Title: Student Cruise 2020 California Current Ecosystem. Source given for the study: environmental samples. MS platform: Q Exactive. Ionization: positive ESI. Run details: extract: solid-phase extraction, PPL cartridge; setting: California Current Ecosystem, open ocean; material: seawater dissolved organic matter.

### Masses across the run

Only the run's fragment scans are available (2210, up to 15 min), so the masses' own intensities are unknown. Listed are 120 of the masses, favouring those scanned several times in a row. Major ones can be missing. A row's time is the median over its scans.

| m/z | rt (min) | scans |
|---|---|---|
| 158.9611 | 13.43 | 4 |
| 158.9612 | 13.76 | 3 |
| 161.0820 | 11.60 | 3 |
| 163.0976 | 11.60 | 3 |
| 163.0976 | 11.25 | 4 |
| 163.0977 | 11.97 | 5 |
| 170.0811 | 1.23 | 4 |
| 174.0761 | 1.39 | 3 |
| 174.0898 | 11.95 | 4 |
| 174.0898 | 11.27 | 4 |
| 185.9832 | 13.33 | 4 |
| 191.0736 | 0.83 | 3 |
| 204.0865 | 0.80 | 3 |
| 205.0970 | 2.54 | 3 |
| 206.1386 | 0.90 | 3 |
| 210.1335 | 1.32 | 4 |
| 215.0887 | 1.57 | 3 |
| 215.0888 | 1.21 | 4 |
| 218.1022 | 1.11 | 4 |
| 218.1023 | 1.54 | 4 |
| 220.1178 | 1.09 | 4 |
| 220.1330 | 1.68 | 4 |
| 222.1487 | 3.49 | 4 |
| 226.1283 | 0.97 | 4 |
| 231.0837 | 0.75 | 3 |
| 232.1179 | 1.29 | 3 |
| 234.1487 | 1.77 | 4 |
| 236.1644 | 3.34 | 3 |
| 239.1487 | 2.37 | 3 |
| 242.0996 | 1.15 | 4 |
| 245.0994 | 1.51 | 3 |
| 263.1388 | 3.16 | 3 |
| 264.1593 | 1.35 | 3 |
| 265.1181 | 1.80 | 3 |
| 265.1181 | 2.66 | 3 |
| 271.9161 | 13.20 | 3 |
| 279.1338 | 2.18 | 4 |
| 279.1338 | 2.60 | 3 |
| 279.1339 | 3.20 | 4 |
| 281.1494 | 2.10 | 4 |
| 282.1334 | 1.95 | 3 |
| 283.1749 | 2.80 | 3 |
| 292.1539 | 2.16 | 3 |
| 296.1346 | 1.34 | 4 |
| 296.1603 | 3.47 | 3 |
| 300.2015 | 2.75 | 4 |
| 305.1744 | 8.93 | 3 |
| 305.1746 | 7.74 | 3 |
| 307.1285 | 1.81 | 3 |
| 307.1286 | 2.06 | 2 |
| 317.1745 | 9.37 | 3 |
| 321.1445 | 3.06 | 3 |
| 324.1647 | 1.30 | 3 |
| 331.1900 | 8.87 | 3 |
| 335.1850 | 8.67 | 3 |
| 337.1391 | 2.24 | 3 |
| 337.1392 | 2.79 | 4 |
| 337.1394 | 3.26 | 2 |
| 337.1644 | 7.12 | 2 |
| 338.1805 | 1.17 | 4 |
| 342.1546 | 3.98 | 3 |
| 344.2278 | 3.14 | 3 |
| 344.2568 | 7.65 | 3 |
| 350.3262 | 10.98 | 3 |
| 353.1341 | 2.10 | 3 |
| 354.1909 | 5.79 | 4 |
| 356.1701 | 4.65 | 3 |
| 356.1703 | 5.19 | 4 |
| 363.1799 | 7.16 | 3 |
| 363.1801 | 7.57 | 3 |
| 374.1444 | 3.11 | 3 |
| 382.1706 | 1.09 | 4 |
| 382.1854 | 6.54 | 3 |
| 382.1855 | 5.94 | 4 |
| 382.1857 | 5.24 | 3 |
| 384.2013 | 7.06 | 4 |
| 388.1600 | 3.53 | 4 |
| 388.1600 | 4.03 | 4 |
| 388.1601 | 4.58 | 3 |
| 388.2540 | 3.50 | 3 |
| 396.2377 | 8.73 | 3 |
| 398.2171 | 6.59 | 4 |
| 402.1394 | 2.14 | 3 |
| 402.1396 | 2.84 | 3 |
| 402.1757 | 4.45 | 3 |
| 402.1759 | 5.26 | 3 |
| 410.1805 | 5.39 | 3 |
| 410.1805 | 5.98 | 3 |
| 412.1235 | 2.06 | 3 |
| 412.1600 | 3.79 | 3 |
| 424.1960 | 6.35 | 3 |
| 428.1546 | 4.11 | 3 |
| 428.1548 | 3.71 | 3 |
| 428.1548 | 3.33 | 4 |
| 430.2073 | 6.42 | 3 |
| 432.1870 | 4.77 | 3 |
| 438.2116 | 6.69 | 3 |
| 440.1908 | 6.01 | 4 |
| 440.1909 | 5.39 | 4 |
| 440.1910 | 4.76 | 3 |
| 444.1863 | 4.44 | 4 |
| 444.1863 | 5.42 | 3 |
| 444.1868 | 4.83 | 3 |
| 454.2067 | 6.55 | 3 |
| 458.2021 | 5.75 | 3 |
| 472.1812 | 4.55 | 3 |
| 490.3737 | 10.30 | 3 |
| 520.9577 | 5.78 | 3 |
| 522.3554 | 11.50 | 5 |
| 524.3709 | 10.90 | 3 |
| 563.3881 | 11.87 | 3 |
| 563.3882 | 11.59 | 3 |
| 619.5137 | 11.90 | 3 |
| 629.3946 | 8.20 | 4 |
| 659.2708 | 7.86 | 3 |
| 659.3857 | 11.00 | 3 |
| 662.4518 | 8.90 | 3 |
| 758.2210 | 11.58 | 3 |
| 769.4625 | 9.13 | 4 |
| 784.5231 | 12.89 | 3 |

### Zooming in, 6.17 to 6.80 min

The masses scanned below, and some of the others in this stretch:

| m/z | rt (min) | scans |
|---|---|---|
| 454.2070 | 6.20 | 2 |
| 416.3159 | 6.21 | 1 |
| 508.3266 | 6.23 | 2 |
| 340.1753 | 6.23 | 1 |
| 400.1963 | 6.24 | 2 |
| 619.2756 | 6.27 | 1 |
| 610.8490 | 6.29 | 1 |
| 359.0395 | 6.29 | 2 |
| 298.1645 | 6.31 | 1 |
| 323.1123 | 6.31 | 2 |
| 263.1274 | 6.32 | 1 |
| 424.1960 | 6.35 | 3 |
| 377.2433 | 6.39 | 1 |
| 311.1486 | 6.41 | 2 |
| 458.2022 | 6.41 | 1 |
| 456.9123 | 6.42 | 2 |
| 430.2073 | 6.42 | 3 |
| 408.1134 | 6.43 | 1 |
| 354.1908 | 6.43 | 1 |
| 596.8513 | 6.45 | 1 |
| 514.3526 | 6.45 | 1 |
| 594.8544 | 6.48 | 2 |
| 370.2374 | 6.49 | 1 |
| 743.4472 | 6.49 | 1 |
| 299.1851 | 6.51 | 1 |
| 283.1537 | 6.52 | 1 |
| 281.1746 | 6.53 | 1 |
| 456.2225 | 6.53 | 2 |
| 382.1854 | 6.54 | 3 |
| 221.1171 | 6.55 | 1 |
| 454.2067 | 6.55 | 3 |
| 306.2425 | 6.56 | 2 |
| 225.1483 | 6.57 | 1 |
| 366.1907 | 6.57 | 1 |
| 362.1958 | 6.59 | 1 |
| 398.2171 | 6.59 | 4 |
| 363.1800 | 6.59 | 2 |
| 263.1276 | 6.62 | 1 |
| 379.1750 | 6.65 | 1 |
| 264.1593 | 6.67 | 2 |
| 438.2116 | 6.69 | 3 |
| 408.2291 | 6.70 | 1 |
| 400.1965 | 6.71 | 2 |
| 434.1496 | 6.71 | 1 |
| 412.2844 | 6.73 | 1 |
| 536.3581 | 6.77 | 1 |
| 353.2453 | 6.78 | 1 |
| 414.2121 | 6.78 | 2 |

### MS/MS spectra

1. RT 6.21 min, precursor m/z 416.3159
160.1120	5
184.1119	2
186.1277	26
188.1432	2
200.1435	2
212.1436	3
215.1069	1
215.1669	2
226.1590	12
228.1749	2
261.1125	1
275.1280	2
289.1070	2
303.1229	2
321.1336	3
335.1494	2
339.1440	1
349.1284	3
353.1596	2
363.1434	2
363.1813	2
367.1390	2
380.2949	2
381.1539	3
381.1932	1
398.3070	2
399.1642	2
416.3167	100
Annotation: Ion C26H42NO3+, likely [M+H]+ of C26H41NO3; structure open.
Annotated peaks:
- 160.1120: C11H14N+
- 184.1119: C13H14N+
- 186.1277: C13H16N+
- 188.1432: C13H18N+
- 200.1435: C14H18N+
- 212.1436: C15H18N+
- 215.1069: C14H15O2+
- 226.1590: C16H20N+ (loss of C10H22O3)
- 228.1749: C16H22N+ (loss of C10H20O3)
- 380.2949: C26H38NO+ (loss of 2 H2O)
- 398.3070: C26H40NO2+ (loss of H2O)
- 416.3167: C26H42NO3+ precursor

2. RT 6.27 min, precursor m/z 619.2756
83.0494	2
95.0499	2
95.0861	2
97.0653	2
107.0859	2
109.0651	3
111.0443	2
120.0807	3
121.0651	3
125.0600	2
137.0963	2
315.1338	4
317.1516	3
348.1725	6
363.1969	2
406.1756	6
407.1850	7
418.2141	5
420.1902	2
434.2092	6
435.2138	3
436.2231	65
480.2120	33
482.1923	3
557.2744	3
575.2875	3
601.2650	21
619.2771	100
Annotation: Ion C33H39N4O8+, likely [M+H]+ of C33H38N4O8; structure open. Likely class: Tetrapyrroles and derivatives.
Annotated peaks:
- 109.0651: C7H9O+
- 120.0807: C8H10N+
- 121.0651: C8H9O+
- 348.1725: C21H22N3O2+
- 407.1850: C23H25N3O4+•
- 418.2141: C25H28N3O3+
- 434.2092: C25H28N3O4+ (loss of C8H11NO4)
- 435.2138: C22H31N2O7+ (loss of C11H8N2O)
- 436.2231: C25H30N3O4+ (loss of C8H9NO4)
- 575.2875: C32H39N4O6+ (loss of CO2)
- 619.2771: C33H39N4O8+ precursor

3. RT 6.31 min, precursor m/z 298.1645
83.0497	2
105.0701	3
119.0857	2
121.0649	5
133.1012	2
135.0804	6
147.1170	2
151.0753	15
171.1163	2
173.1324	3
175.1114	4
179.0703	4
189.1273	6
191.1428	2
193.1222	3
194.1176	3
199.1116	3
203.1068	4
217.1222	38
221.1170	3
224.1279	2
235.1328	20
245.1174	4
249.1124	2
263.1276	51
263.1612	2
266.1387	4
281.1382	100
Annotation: Ion C15H24NO5+, likely [M+NH4]+ of C15H20O5; structure open.
Annotated peaks:
- 121.0649: C8H9O+ (loss of C7H15NO4)
- 135.0804: C9H11O+ (loss of C6H13NO4)
- 151.0753: C9H11O2+ (loss of C6H13NO3)
- 189.1273: C13H17O+ (loss of C2H7NO4)
- 203.1068: C13H15O2+
- 217.1222: C14H17O2+
- 235.1328: C14H19O3+ (loss of CH5NO2)
- 245.1174: C15H17O3+ (loss of 2 H2O + NH3)
- 263.1276: C15H19O4+ (loss of H2O + NH3)
- 281.1382: C15H21O5+ (loss of NH3)

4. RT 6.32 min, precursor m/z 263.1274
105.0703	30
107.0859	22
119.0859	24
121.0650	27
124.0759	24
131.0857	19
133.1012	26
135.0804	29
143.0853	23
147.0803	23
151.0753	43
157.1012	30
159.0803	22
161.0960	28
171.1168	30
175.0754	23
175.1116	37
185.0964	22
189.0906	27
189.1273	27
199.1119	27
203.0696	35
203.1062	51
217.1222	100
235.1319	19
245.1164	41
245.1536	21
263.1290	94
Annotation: Appears at about the same time as scan 3, and the two masses fit one molecule, C15H20O5, as [M+NH4]+ there and [M+H-H2O]+ here. That would make the ion C15H19O4+.
Annotated peaks:
- 105.0703: C8H9+ (loss of C7H10O4)
- 107.0859: C8H11+ (loss of C7H8O4)
- 119.0859: C9H11+ (loss of C6H8O4)
- 121.0650: C8H9O+ (loss of C7H10O3)
- 131.0857: C10H11+ (loss of C5H8O4)
- 133.1012: C10H13+ (loss of C5H6O4)
- 135.0804: C9H11O+ (loss of C6H8O3)
- 143.0853: C11H11+ (loss of C4H8O4)
- 147.0803: C10H11O+ (loss of C5H8O3)
- 151.0753: C9H11O2+ (loss of C6H8O2)
- 157.1012: C12H13+ (loss of C3H6O4)
- 159.0803: C11H11O+ (loss of C4H8O3)
- 161.0960: C11H13O+ (loss of C4H6O3)
- 171.1168: C13H15+ (loss of C2H4O4)
- 175.0754: C11H11O2+ (loss of C4H8O2)
- 175.1116: C12H15O+ (loss of C3H4O3)
- 185.0964: C13H13O+ (loss of C2H6O3)
- 189.0906: C12H13O2+ (loss of C3H6O2)
- 189.1273: C13H17O+ (loss of C2H2O3)
- 199.1119: C14H15O+ (loss of CH2O2 + H2O)
- 203.1062: C13H15O2+ (loss of C2H4O2)
- 217.1222: C14H17O2+ (loss of CH2O2)
- 263.1290: C15H19O4+ precursor

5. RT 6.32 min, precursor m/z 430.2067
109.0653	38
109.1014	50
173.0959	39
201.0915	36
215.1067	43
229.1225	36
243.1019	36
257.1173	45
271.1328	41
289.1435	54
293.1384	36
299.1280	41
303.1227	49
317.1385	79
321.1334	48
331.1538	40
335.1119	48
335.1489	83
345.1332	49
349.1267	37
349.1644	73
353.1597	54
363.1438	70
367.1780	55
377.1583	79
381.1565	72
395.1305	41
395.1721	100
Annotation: Ion C20H32NO9+, likely [M+NH4]+ of C20H28O9; structure open.
Annotated peaks:
- 109.0653: C7H9O+
- 109.1014: C8H13+
- 173.0959: C12H13O+
- 201.0915: C13H13O2+
- 215.1067: C14H15O2+
- 229.1225: C15H17O2+
- 271.1328: C17H19O3+
- 289.1435: C17H21O4+
- 293.1384: C16H21O5+ (loss of C4H11NO4)
- 299.1280: C18H19O4+
- 303.1227: C17H19O5+
- 317.1385: C18H21O5+
- 321.1334: C17H21O6+
- 335.1489: C18H23O6+
- 345.1332: C19H21O6+
- 353.1597: C18H25O7+ (loss of C2H7NO2)
- 363.1438: C19H23O7+
- 381.1565: C19H25O8+
- 395.1721: C20H27O8+ (loss of H2O + NH3)

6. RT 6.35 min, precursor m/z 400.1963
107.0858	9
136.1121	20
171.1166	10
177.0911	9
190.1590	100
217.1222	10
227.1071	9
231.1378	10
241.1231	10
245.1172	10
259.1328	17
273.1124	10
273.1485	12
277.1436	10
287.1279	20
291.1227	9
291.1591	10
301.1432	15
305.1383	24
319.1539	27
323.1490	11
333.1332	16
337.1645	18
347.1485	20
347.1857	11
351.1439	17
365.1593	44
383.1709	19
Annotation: Composition C19H30NO8+; not identified further.
Annotated peaks:
- 107.0858: C8H11+
- 171.1166: C13H15+
- 177.0911: C11H13O2+
- 190.1590: C13H20N+
- 217.1222: C14H17O2+ (loss of C5H13NO6)
- 231.1378: C15H19O2+ (loss of C4H11NO6)
- 241.1231: C16H17O2+
- 259.1328: C16H19O3+
- 273.1124: C16H17O4+
- 273.1485: C17H21O3+
- 277.1436: C16H21O4+ (loss of C3H9NO4)
- 287.1279: C17H19O4+
- 291.1227: C16H19O5+
- 291.1591: C17H23O4+ (loss of C2H7NO4)
- 305.1383: C17H21O5+
- 323.1490: C17H23O6+ (loss of C2H7NO2)
- 333.1332: C18H21O6+
- 351.1439: C18H23O7+
- 383.1709: C19H27O8+ (loss of NH3)

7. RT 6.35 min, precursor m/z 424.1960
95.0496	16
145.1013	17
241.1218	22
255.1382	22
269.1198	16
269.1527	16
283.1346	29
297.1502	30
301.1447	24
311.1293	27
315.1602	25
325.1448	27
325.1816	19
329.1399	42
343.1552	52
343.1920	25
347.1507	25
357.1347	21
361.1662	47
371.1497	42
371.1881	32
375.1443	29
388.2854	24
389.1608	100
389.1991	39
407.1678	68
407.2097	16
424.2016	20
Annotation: Ion C21H30NO8+, likely [M+NH4]+ of C21H26O8; structure open.
Annotated peaks:
- 95.0496: C6H7O+
- 145.1013: C11H13+
- 255.1382: C17H19O2+ (loss of C4H11NO6)
- 283.1346: C18H19O3+
- 297.1502: C19H21O3+
- 301.1447: C18H21O4+ (loss of C3H9NO4)
- 311.1293: C19H19O4+
- 315.1602: C19H23O4+ (loss of C2H7NO4)
- 325.1448: C20H21O4+
- 329.1399: C19H21O5+
- 343.1552: C20H23O5+
- 347.1507: C19H23O6+ (loss of C2H7NO2)
- 357.1347: C20H21O6+
- 361.1662: C20H25O6+ (loss of CH5NO2)
- 371.1497: C21H23O6+ (loss of 2 H2O + NH3)
- 375.1443: C20H23O7+
- 389.1608: C21H25O7+ (loss of H2O + NH3)
- 424.2016: C21H30NO8+ precursor

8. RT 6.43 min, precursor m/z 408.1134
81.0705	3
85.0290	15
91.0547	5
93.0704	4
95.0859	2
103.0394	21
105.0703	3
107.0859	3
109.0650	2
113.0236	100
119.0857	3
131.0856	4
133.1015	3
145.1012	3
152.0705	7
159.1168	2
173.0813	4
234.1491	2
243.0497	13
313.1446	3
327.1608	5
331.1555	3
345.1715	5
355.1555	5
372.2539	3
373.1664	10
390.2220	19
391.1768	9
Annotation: Ion C15H22NO12+, likely [M+NH4]+ of C15H18O12; structure open.
Annotated peaks:
- 85.0290: C4H5O2+
- 91.0547: C7H7+
- 93.0704: C7H9+
- 103.0394: C4H7O3+
- 113.0236: C5H5O3+
- 152.0705: C8H10NO2+
- 173.0813: C8H13O4+
- 243.0497: C10H11O7+ (loss of C5H11NO5)

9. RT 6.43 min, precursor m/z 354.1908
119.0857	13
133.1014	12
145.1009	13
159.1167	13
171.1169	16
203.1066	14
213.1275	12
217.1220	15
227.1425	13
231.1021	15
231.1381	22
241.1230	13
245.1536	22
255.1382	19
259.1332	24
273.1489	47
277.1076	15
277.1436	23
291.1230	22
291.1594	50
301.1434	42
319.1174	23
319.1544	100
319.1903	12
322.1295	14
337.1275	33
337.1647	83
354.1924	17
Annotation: Ion C18H28NO6+, likely [M+NH4]+ of C18H24O6; structure open.
Annotated peaks:
- 119.0857: C9H11+
- 133.1014: C10H13+
- 145.1009: C11H13+
- 159.1167: C12H15+ (loss of C6H13NO6)
- 171.1169: C13H15+ (loss of C5H13NO6)
- 203.1066: C13H15O2+ (loss of C5H13NO4)
- 213.1275: C15H17O+
- 217.1220: C14H17O2+ (loss of C4H11NO4)
- 231.1381: C15H19O2+ (loss of C3H9NO4)
- 241.1230: C16H17O2+
- 245.1536: C16H21O2+ (loss of C2H7NO4)
- 255.1382: C17H19O2+
- 259.1332: C16H19O3+
- 273.1489: C17H21O3+
- 277.1076: C15H17O5+
- 277.1436: C16H21O4+ (loss of C2H7NO2)
- 291.1230: C16H19O5+
- 291.1594: C17H23O4+ (loss of CH5NO2)
- 301.1434: C18H21O4+ (loss of 2 H2O + NH3)
- 319.1544: C18H23O5+ (loss of H2O + NH3)
- 337.1647: C18H25O6+ (loss of NH3)
- 354.1924: C18H28NO6+ precursor

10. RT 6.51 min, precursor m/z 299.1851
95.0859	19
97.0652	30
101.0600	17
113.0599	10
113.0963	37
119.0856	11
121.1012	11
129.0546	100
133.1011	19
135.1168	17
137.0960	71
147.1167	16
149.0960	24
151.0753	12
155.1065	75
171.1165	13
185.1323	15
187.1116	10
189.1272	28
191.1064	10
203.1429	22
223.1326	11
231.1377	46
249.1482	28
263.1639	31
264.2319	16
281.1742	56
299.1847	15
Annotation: Composition C16H27O5+; not identified further.
Annotated peaks:
- 95.0859: C7H11+
- 97.0652: C6H9O+
- 101.0600: C5H9O2+ (loss of C11H18O3)
- 113.0599: C6H9O2+ (loss of C10H18O3)
- 113.0963: C7H13O+ (loss of C9H14O4)
- 119.0856: C9H11+ (loss of C7H16O5)
- 121.1012: C9H13+ (loss of C7H14O5)
- 129.0546: C6H9O3+ (loss of C10H18O2)
- 133.1011: C10H13+ (loss of C6H14O5)
- 135.1168: C10H15+ (loss of C6H12O5)
- 137.0960: C9H13O+ (loss of C7H14O4)
- 147.1167: C11H15+ (loss of C5H12O5)
- 149.0960: C10H13O+ (loss of C6H14O4)
- 151.0753: C9H11O2+ (loss of C7H16O3)
- 155.1065: C9H15O2+ (loss of C7H12O3)
- 171.1165: C13H15+
- 185.1323: C14H17+
- 187.1116: C13H15O+
- 189.1272: C13H17O+
- 203.1429: C14H19O+
- 223.1326: C13H19O3+ (loss of C3H8O2)
- 231.1377: C15H19O2+
- 249.1482: C15H21O3+
- 299.1847: C16H27O5+ precursor

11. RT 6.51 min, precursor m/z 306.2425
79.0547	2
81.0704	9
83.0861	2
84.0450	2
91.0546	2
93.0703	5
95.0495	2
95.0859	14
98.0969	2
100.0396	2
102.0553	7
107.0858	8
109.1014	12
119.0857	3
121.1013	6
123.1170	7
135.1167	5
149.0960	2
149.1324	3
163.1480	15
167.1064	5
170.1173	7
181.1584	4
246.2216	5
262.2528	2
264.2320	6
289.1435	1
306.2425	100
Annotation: Composition C19H32NO2+; not identified further.
Annotated peaks:
- 79.0547: C6H7+
- 81.0704: C6H9+
- 83.0861: C6H11+
- 84.0450: C4H6NO+
- 91.0546: C7H7+
- 93.0703: C7H9+
- 95.0495: C6H7O+
- 95.0859: C7H11+
- 98.0969: C6H12N+
- 100.0396: C4H6NO2+
- 102.0553: C4H8NO2+
- 107.0858: C8H11+ (loss of C11H21NO2)
- 109.1014: C8H13+ (loss of C11H19NO2)
- 119.0857: C9H11+ (loss of C10H21NO2)
- 121.1013: C9H13+ (loss of C10H19NO2)
- 123.1170: C9H15+ (loss of C10H17NO2)
- 135.1167: C10H15+ (loss of C9H17NO2)
- 149.0960: C10H13O+ (loss of C9H19NO)
- 149.1324: C11H17+ (loss of C8H15NO2)
- 163.1480: C12H19+ (loss of C7H13NO2)
- 167.1064: C10H15O2+ (loss of C9H17N)
- 170.1173: C9H16NO2+ (loss of C10H16)
- 181.1584: C12H21O+ (loss of C7H11NO)
- 246.2216: C17H28N+ (loss of C2H4O2)
- 262.2528: C18H32N+ (loss of CO2)
- 264.2320: C17H30NO+ (loss of C2H2O)
- 306.2425: C19H32NO2+ precursor

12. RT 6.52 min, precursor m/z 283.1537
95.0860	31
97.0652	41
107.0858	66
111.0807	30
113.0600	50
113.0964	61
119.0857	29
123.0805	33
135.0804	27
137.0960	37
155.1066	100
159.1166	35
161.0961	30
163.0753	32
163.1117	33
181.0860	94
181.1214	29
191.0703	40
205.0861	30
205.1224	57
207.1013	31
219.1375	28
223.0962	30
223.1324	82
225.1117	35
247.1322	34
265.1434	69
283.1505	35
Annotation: Ion C15H23O5+, likely [M+H]+ of C15H22O5; structure open.
Annotated peaks:
- 95.0860: C7H11+ (loss of C8H12O5)
- 97.0652: C6H9O+ (loss of C9H14O4)
- 107.0858: C8H11+ (loss of C7H12O5)
- 111.0807: C7H11O+ (loss of C8H12O4)
- 113.0600: C6H9O2+ (loss of C9H14O3)
- 113.0964: C7H13O+ (loss of C8H10O4)
- 119.0857: C9H11+ (loss of C6H12O5)
- 123.0805: C8H11O+ (loss of C7H12O4)
- 135.0804: C9H11O+ (loss of C6H12O4)
- 137.0960: C9H13O+ (loss of C6H10O4)
- 155.1066: C9H15O2+ (loss of C6H8O3)
- 159.1166: C12H15+ (loss of C3H8O5)
- 161.0961: C11H13O+ (loss of C4H10O4)
- 163.0753: C10H11O2+ (loss of C5H12O3)
- 163.1117: C11H15O+ (loss of C4H8O4)
- 181.0860: C10H13O3+ (loss of C5H10O2)
- 205.0861: C12H13O3+
- 205.1224: C13H17O2+ (loss of C2H6O3)
- 207.1013: C12H15O3+ (loss of C3H8O2)
- 223.0962: C12H15O4+ (loss of C3H8O)
- 265.1434: C15H21O4+ (loss of H2O)

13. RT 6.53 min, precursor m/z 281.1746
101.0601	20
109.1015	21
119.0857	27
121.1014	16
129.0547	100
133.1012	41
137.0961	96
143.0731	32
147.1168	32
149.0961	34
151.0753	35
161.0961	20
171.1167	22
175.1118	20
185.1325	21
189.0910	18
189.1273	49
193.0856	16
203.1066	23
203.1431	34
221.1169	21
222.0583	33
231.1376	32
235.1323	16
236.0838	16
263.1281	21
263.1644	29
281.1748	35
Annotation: Composition C16H25O4+; not identified further.
Annotated peaks:
- 101.0601: C5H9O2+ (loss of C11H16O2)
- 109.1015: C8H13+ (loss of C8H12O4)
- 119.0857: C9H11+ (loss of C7H14O4)
- 121.1014: C9H13+ (loss of C7H12O4)
- 129.0547: C6H9O3+ (loss of C10H16O)
- 133.1012: C10H13+ (loss of C6H12O4)
- 137.0961: C9H13O+ (loss of C7H12O3)
- 147.1168: C11H15+ (loss of C5H10O4)
- 149.0961: C10H13O+ (loss of C6H12O3)
- 151.0753: C9H11O2+ (loss of C7H14O2)
- 161.0961: C11H13O+ (loss of C5H12O3)
- 171.1167: C13H15+
- 175.1118: C12H15O+ (loss of C4H10O3)
- 185.1325: C14H17+
- 189.1273: C13H17O+ (loss of C3H8O3)
- 193.0856: C11H13O3+ (loss of C5H12O)
- 203.1066: C13H15O2+
- 203.1431: C14H19O+ (loss of C2H6O3)
- 221.1169: C13H17O3+ (loss of C3H8O)
- 263.1644: C16H23O3+ (loss of H2O)
- 281.1748: C16H25O4+ precursor

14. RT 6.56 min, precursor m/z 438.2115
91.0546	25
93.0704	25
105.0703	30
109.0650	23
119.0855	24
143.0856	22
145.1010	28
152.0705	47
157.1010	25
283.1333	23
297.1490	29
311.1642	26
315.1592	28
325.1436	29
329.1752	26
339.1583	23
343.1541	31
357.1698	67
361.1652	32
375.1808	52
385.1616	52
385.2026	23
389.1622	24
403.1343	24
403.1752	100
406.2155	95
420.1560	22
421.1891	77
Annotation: Composition C22H32NO8+; not identified further.
Annotated peaks:
- 91.0546: C7H7+
- 93.0704: C7H9+
- 105.0703: C8H9+
- 109.0650: C7H9O+
- 119.0855: C9H11+
- 143.0856: C11H11+
- 145.1010: C11H13+
- 152.0705: C8H10NO2+
- 157.1010: C12H13+
- 297.1490: C19H21O3+
- 311.1642: C20H23O3+
- 315.1592: C19H23O4+ (loss of C3H9NO4)
- 325.1436: C20H21O4+
- 329.1752: C20H25O4+ (loss of C2H7NO4)
- 343.1541: C20H23O5+
- 357.1698: C21H25O5+
- 361.1652: C20H25O6+ (loss of C2H7NO2)
- 375.1808: C21H27O6+ (loss of CH5NO2)
- 403.1752: C22H27O7+ (loss of H2O + NH3)

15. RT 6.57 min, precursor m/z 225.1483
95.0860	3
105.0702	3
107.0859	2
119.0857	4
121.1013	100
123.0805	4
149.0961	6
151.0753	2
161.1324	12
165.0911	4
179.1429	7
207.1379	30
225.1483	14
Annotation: Ion C13H21O3+, likely [M+H]+ of C13H20O3; structure open.
Annotated peaks:
- 121.1013: C9H13+ (loss of C4H8O3)
- 149.0961: C10H13O+ (loss of C3H8O2)
- 161.1324: C12H17+ (loss of CH2O2 + H2O)
- 179.1429: C12H19O+ (loss of CH2O2)
- 207.1379: C13H19O2+ (loss of H2O)
- 225.1483: C13H21O3+ precursor

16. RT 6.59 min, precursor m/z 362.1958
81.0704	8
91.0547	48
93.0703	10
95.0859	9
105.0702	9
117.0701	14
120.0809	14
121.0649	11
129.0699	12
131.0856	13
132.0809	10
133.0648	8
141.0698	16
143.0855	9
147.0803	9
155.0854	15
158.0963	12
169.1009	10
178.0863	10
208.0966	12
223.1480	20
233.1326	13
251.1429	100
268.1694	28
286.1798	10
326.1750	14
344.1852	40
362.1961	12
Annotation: Composition C20H28NO5+; not identified further.
Annotated peaks:
- 81.0704: C6H9+
- 91.0547: C7H7+
- 93.0703: C7H9+
- 95.0859: C7H11+
- 105.0702: C8H9+
- 117.0701: C9H9+
- 120.0809: C8H10N+
- 121.0649: C8H9O+
- 129.0699: C10H9+
- 131.0856: C10H11+
- 132.0809: C9H10N+
- 133.0648: C9H9O+
- 141.0698: C11H9+
- 143.0855: C11H11+
- 147.0803: C10H11O+
- 155.0854: C12H11+
- 158.0963: C11H12N+
- 169.1009: C13H13+ (loss of C7H15NO5)
- 178.0863: C10H12NO2+ (loss of C10H16O3)
- 208.0966: C11H14NO3+ (loss of C9H14O2)
- 223.1480: C17H19+ (loss of C3H9NO5)
- 233.1326: C18H17+
- 251.1429: C18H19O+
- 268.1694: C18H22NO+ (loss of C2H6O4)
- 362.1961: C20H28NO5+ precursor

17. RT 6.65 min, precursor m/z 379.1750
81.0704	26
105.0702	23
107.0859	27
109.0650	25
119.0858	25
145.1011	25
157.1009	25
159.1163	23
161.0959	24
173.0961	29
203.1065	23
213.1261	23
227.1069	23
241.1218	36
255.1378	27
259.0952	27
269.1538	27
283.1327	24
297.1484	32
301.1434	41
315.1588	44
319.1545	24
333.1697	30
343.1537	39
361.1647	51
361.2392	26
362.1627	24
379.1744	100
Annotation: Ion C20H27O7+, likely [M+H]+ of C20H26O7; structure open.
Annotated peaks:
- 81.0704: C6H9+
- 105.0702: C8H9+
- 107.0859: C8H11+
- 109.0650: C7H9O+
- 119.0858: C9H11+
- 145.1011: C11H13+
- 157.1009: C12H13+
- 159.1163: C12H15+
- 161.0959: C11H13O+
- 173.0961: C12H13O+
- 203.1065: C13H15O2+ (loss of C7H12O5)
- 227.1069: C15H15O2+ (loss of C5H12O5)
- 255.1378: C17H19O2+ (loss of C3H8O5)
- 269.1538: C18H21O2+ (loss of C2H6O5)
- 283.1327: C18H19O3+
- 297.1484: C19H21O3+
- 301.1434: C18H21O4+ (loss of C2H6O3)
- 319.1545: C18H23O5+ (loss of C2H4O2)
- 333.1697: C19H25O5+ (loss of CH2O2)
- 361.1647: C20H25O6+ (loss of H2O)
- 379.1744: C20H27O7+ precursor

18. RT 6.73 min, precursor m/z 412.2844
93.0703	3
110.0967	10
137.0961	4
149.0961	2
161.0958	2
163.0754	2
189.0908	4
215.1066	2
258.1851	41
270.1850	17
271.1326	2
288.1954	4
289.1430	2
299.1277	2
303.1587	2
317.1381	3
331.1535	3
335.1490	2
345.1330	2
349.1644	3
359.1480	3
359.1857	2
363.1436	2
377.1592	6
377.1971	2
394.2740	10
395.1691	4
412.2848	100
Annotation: Composition C26H38NO3+; not identified further.
Annotated peaks:
- 93.0703: C7H9+
- 110.0967: C7H12N+
- 137.0961: C9H13O+
- 149.0961: C10H13O+
- 161.0958: C11H13O+
- 163.0754: C10H11O2+
- 189.0908: C12H13O2+
- 215.1066: C14H15O2+ (loss of C12H23NO)
- 258.1851: C17H24NO+ (loss of C9H14O2)
- 412.2848: C26H38NO3+ precursor

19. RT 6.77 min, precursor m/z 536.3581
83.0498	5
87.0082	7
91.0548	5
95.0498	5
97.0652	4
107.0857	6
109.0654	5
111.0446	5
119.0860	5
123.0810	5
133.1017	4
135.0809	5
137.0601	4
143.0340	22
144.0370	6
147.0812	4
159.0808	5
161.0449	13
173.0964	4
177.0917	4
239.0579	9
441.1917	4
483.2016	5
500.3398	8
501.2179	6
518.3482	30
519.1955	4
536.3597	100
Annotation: Ion formula probably C30H50NO7+.
Annotated peaks:
- 83.0498: C5H7O+
- 87.0082: C3H3O3+
- 91.0548: C7H7+
- 95.0498: C6H7O+
- 97.0652: C6H9O+
- 107.0857: C8H11+
- 109.0654: C7H9O+
- 111.0446: C6H7O2+
- 119.0860: C9H11+
- 123.0810: C8H11O+
- 133.1017: C10H13+
- 135.0809: C9H11O+
- 137.0601: C8H9O2+
- 143.0340: C6H7O4+
- 147.0812: C10H11O+
- 159.0808: C11H11O+
- 161.0449: C6H9O5+
- 173.0964: C12H13O+
- 177.0917: C11H13O2+
- 239.0579: C14H9NO3+•
- 500.3398: C30H46NO5+ (loss of 2 H2O)
- 518.3482: C30H48NO6+ (loss of H2O)
- 536.3597: C30H50NO7+ precursor

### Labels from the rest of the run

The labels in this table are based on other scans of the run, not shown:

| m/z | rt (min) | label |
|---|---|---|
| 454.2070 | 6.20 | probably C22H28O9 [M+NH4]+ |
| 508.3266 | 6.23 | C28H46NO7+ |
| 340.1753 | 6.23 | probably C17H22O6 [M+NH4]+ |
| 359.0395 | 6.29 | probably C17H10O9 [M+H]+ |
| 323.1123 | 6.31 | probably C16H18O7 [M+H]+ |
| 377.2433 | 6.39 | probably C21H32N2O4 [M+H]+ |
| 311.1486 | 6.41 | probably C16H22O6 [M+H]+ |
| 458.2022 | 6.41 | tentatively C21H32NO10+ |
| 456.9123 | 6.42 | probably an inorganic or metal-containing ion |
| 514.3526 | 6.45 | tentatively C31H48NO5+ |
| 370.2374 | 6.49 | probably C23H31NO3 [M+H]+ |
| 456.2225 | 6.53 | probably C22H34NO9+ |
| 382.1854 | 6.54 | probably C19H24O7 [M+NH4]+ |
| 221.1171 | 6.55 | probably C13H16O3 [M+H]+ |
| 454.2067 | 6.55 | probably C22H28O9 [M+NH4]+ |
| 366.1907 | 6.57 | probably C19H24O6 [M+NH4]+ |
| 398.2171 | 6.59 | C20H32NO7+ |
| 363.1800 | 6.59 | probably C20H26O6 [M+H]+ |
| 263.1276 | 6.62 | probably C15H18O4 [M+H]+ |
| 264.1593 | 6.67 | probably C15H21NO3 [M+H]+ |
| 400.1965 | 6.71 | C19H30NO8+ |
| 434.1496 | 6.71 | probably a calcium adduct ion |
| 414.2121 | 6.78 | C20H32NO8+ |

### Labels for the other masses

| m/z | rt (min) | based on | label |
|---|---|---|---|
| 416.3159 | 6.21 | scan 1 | probably C26H41NO3 [M+H]+ |
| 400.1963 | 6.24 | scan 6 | C19H30NO8+ |
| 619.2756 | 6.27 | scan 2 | probably C33H38N4O8 [M+H]+ |
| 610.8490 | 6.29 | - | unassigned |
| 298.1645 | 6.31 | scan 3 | probably C15H20O5 [M+NH4]+ |
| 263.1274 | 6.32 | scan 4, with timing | probably [M+H-H2O]+ of the molecule that gives 298.1645 (C15H20O5) |
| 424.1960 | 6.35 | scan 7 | probably C21H26O8 [M+NH4]+ |
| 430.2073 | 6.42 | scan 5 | probably C20H28O9 [M+NH4]+ |
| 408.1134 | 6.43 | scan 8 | probably C15H18O12 [M+NH4]+ |
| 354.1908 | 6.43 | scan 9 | probably C18H24O6 [M+NH4]+ |
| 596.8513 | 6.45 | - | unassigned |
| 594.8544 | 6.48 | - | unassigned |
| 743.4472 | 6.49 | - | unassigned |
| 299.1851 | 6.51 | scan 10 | C16H27O5+ |
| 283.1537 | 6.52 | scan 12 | probably C15H22O5 [M+H]+ |
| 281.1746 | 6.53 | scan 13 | C16H25O4+ |
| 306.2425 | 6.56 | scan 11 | C19H32NO2+ |
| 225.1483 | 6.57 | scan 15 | probably C13H20O3 [M+H]+ |
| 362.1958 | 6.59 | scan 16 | C20H28NO5+ |
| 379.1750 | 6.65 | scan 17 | probably C20H26O7 [M+H]+ |
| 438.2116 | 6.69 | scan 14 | C22H32NO8+ |
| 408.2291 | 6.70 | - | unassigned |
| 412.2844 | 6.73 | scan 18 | C26H38NO3+ |
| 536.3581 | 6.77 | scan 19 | tentatively C30H50NO7+ |
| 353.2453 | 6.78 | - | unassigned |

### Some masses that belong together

- At 6.31 min, 2 masses probably come from one molecule, C15H20O5: 298.1645 [M+NH4]+ and 263.1274 [M+H-H2O]+.